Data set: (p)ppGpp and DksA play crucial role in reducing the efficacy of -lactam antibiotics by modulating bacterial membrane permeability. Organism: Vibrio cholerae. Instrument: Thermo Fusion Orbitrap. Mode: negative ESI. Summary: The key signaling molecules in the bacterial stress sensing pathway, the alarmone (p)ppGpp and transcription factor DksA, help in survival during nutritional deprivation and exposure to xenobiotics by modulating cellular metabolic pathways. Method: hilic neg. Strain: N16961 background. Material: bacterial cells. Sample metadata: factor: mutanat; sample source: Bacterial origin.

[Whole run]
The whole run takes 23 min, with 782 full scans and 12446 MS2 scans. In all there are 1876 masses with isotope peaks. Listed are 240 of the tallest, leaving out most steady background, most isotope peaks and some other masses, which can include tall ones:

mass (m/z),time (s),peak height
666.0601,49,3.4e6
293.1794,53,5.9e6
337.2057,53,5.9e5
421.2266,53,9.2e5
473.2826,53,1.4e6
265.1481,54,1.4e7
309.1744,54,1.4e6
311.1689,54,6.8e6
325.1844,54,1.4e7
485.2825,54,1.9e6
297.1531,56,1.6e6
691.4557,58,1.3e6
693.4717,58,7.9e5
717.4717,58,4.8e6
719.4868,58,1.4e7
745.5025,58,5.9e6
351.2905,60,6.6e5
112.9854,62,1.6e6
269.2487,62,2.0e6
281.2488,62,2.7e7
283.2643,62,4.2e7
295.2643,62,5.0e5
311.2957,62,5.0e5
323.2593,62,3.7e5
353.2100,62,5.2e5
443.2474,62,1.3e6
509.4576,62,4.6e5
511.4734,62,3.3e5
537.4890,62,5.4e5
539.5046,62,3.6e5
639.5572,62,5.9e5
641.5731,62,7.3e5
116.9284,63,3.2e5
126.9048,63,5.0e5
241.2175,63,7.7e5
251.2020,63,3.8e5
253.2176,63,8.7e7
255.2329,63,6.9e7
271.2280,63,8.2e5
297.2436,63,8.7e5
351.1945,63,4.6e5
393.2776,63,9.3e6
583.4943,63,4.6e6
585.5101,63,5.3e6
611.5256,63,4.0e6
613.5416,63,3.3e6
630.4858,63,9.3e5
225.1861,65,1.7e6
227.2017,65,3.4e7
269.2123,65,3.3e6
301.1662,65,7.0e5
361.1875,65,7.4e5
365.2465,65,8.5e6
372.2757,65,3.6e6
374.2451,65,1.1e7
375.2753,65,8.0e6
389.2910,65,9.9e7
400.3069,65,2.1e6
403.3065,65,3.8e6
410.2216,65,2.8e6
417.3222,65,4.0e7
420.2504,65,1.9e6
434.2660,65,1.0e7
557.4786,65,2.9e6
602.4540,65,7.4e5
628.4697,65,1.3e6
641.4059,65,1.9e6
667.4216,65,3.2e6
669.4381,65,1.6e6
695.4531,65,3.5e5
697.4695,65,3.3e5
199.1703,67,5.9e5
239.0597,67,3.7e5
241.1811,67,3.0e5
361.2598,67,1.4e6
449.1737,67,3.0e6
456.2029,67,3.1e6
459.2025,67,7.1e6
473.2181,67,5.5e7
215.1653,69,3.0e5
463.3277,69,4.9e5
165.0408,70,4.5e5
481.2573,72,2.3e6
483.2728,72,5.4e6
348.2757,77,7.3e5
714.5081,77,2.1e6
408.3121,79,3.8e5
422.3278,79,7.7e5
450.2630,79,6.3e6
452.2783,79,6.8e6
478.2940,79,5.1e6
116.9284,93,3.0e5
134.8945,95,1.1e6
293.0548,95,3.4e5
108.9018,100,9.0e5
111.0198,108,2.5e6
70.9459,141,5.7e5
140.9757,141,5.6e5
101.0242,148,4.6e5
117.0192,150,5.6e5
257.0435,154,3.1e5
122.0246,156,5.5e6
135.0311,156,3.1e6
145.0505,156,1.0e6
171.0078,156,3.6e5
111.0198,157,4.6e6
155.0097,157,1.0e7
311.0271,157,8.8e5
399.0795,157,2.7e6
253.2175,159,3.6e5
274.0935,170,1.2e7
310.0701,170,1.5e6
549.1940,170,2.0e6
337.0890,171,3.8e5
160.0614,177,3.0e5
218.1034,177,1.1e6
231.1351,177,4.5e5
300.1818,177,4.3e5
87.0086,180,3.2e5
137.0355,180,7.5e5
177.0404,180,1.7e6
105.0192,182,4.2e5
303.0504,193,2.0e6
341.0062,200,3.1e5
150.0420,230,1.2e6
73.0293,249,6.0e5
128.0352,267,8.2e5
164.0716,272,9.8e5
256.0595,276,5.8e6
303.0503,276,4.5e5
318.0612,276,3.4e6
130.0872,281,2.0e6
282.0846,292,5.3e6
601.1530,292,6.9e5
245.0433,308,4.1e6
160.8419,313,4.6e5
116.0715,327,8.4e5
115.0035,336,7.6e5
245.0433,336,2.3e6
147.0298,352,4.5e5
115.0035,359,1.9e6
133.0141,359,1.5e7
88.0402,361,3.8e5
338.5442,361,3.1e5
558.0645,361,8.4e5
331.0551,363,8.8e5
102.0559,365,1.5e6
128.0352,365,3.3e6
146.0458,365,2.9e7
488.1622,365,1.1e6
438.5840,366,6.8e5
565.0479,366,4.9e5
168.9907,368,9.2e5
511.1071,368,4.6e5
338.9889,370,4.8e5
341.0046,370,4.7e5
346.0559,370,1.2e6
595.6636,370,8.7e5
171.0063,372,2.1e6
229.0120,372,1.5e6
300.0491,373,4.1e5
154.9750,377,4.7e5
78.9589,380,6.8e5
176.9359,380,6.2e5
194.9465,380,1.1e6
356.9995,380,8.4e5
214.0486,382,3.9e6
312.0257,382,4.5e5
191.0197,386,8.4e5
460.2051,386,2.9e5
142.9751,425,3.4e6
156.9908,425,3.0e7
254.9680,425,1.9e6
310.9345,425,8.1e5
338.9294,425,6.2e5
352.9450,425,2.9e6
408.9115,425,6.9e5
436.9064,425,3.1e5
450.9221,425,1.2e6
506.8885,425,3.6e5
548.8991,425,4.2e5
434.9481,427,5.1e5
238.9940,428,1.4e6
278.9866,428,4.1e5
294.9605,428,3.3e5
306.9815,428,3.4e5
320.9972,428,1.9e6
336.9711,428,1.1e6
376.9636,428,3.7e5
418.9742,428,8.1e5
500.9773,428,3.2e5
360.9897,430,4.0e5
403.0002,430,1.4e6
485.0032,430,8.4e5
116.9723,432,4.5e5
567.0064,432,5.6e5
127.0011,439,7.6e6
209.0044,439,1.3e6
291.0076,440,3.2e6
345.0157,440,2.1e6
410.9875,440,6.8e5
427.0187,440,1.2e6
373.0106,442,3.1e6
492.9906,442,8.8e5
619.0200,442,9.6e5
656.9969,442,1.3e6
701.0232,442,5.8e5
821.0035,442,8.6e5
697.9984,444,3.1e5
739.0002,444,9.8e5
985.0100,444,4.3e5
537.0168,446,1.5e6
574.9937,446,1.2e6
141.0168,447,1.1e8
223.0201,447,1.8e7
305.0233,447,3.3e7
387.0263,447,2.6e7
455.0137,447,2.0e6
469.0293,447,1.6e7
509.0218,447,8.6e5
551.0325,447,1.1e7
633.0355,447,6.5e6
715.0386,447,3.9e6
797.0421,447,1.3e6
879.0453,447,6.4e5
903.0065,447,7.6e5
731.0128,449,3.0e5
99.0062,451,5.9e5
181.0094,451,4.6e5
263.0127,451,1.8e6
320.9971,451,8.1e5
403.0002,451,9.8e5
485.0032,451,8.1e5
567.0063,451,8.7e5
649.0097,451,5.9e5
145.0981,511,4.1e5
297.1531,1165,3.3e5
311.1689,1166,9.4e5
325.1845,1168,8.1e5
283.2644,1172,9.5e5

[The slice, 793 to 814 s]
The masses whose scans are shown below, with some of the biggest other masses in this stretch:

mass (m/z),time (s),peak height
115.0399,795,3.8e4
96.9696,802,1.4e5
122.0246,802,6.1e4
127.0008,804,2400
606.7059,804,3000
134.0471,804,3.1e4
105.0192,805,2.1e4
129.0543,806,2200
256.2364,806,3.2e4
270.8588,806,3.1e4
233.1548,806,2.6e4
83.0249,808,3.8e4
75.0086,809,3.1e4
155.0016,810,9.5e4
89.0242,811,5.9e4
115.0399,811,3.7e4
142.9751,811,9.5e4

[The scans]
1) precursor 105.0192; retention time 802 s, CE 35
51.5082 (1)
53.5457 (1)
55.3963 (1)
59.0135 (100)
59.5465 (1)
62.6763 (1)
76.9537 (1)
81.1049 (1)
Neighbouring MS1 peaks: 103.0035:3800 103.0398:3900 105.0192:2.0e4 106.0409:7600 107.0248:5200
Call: Composition C3H5O4-; not identified further. (p = 1.00).
Peak assignments: 59.0135 C2H3O2-

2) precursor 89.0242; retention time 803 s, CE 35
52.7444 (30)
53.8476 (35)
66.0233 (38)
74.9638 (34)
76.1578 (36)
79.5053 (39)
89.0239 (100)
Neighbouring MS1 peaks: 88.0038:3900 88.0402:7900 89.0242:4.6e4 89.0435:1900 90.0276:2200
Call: Composition C3H5O3-; not identified further. Possibly formed in the source. Much of the strong signal is not assigned to this ion.

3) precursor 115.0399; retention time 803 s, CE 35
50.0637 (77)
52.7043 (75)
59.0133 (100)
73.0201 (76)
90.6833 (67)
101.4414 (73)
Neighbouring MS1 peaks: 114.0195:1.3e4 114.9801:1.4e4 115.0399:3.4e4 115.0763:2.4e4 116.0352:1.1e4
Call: Best ion formula, uncertain: C5H7O3-. Much of the strong signal is not assigned to this ion. The spectrum may be mixed.

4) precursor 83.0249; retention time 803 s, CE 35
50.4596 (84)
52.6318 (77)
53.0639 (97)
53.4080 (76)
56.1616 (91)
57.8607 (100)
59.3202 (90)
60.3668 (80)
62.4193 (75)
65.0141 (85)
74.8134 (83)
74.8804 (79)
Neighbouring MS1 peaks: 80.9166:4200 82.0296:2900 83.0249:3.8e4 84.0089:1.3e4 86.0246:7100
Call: Best ion formula, uncertain: C3H3N2O-. This scan alone may not settle the call. Much of the strong signal is not assigned to this ion.

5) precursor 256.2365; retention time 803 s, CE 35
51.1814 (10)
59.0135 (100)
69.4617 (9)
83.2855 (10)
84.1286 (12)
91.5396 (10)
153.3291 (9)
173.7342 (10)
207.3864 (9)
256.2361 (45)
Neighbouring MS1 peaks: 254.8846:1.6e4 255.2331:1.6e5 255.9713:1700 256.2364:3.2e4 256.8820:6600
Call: Composition C16H31O2-; not identified further. The selected precursor is its M+1 isotope peak. (p = 0.98)

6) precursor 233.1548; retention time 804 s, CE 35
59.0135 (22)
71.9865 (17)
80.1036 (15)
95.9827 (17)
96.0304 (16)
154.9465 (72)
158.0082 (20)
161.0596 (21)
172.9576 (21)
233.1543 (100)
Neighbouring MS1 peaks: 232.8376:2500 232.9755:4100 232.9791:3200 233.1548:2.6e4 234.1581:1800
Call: Best ion formula, uncertain: C15H21O2-. Much of the strong signal is not assigned to this ion.

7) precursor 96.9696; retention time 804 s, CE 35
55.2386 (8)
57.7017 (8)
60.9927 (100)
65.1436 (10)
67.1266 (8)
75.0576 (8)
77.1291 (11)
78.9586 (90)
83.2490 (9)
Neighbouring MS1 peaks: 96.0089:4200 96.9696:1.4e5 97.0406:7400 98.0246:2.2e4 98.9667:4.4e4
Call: Best ion formula, uncertain: CH2ClO3-. This scan alone may not settle the call. (p = 0.88).
Peak assignments: 60.9927 CHO3- | 78.9586 CClO2-

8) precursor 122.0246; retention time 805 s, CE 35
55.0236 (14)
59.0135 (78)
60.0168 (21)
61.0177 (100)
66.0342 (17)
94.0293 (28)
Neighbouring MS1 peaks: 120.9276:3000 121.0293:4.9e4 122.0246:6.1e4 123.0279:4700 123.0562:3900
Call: Ion C6H4NO2-, likely [M-H]- of C6H5NO2; structure open.

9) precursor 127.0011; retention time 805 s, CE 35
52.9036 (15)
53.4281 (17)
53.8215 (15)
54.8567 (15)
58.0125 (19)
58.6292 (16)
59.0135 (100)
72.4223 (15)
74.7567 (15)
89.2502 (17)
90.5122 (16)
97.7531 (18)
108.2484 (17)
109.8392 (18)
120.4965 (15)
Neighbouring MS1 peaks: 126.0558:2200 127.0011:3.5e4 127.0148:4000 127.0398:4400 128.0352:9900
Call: Composition C3H4NaO4-; not identified further. This ion alone may not settle the call. Much of the strong signal is not assigned to this ion.

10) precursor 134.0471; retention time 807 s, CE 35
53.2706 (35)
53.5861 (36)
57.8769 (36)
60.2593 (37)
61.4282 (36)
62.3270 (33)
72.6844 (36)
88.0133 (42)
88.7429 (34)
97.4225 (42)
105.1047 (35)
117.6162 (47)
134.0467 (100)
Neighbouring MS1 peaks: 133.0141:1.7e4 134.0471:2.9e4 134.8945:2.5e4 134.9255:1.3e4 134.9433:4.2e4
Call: Best ion formula, uncertain: C5H4N5-. This scan alone may not settle the call. Much of the strong signal is not assigned to this ion.

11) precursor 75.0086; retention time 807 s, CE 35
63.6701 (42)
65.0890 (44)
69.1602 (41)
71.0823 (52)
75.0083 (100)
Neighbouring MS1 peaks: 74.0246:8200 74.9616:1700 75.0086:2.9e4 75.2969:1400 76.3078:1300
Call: Composition C2H3O3-; not identified further. Possibly formed in the source. Much of the strong signal is not assigned to this ion.

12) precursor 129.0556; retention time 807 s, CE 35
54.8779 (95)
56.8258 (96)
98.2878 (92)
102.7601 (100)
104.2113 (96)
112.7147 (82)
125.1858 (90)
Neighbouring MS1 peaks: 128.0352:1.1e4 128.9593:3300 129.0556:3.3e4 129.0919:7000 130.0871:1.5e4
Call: Best ion formula, uncertain: C6H9O3-. This scan alone may not settle the call. Much of the strong signal is not assigned to this ion.

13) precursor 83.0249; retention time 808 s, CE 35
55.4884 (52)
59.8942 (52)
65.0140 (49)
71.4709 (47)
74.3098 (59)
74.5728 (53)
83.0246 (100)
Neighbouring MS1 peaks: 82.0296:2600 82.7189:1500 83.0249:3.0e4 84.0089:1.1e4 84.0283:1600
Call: Best ion formula, uncertain: C3H3N2O-. This scan alone may not settle the call. Much of the strong signal is not assigned to this ion.

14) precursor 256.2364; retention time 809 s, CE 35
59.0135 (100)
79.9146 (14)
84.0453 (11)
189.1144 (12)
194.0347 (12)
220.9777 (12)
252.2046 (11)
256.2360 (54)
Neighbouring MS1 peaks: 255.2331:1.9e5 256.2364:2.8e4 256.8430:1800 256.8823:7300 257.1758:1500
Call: Composition C16H31O2-; not identified further. The selected precursor is its M+1 isotope peak. (p = 0.98)

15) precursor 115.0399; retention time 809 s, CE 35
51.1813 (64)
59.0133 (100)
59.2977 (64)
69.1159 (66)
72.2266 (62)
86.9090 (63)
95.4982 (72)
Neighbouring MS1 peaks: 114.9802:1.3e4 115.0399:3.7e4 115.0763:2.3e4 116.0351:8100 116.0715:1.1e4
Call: Composition C5H7O3-; not identified further. This scan alone may not settle the call. Much of the strong signal is not assigned to this ion. The spectrum may be mixed.

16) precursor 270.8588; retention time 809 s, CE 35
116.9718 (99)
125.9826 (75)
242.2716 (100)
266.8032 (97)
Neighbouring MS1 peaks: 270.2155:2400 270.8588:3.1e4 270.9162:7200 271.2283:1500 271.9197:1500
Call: Reads as inorganic or metal-containing ion. (p = 0.65)

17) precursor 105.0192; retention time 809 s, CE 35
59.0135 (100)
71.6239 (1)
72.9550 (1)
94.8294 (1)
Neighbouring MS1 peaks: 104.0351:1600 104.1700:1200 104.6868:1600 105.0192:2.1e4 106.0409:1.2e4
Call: Composition C3H5O4-; not identified further. (p = 1.00).
Peak assignments: 59.0135 C2H3O2-

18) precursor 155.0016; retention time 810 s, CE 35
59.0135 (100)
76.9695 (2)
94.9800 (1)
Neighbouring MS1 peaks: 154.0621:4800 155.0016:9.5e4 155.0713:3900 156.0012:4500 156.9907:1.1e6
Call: Best ion formula, uncertain: C3H7O5S-. This spectrum alone may not be enough to confirm it. (p = 0.84).
Peak assignments: 59.0135 C2H3O2-
Chance of each structure for C3H8O5S [M-H]-: LLQ, O=S(=O)(O)CC(O)CO: 45% | 2,2-dihydroxypropane-1-sulfonic acid, CC(O)(O)CS(=O)(=O)O: 3% | none of these: 52%

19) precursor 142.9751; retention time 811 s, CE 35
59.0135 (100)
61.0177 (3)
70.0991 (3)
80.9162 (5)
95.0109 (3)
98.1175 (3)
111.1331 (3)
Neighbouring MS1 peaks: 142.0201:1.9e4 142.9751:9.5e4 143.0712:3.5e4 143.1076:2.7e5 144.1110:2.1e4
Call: Best ion formula, uncertain: C2H4ClO5-. This ion alone may not settle the call. (p = 0.85) The spectrum may be mixed.

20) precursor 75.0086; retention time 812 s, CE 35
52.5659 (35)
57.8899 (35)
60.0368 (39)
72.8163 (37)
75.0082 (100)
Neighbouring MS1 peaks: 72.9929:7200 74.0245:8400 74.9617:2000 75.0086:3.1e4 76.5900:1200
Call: Best ion formula, uncertain: C2H3O3-. Possibly formed in the source. Much of the strong signal is not assigned to this ion.

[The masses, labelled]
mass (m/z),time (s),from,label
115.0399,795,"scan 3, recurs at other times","tentatively C5H7O3- (the spectrum may be mixed) (perhaps background, or a peak's tail)"
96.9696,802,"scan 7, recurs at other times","tentatively CH2ClO3- (perhaps background, or a peak's tail)"
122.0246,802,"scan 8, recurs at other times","probably C6H5NO2 [M-H]- (perhaps background, or a peak's tail)"
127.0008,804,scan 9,probably C3H4NaO4- (the spectrum may be mixed)
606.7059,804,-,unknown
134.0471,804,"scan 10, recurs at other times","tentatively C5H4N5- (the spectrum may be mixed) (perhaps background, or a peak's tail)"
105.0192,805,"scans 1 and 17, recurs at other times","C3H5O4- (perhaps background, or a peak's tail)"
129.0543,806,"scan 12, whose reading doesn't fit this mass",unknown
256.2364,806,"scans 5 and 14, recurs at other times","perhaps an isotope peak of C16H31O2- (perhaps background, or a peak's tail)"
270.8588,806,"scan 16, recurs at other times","probably an inorganic or metal-containing ion (perhaps background, or a peak's tail)"
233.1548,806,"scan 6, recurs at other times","tentatively C15H21O2- (the spectrum may be mixed) (perhaps background, or a peak's tail)"
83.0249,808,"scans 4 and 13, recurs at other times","tentatively C3H3N2O- (the spectrum may be mixed) (perhaps background, or a peak's tail)"
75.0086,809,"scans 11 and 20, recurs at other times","probably C2H3O3- (the spectrum may be mixed) (perhaps background, or a peak's tail)"
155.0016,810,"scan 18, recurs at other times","tentatively C3H7O5S- (perhaps background, or a peak's tail)"
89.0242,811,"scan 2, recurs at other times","probably C3H5O3- (the spectrum may be mixed) (perhaps background, or a peak's tail)"
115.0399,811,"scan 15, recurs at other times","probably C5H7O3- (the spectrum may be mixed) (perhaps background, or a peak's tail)"
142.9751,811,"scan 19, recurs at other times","tentatively C2H4ClO5- (the spectrum may be mixed) (perhaps background, or a peak's tail)"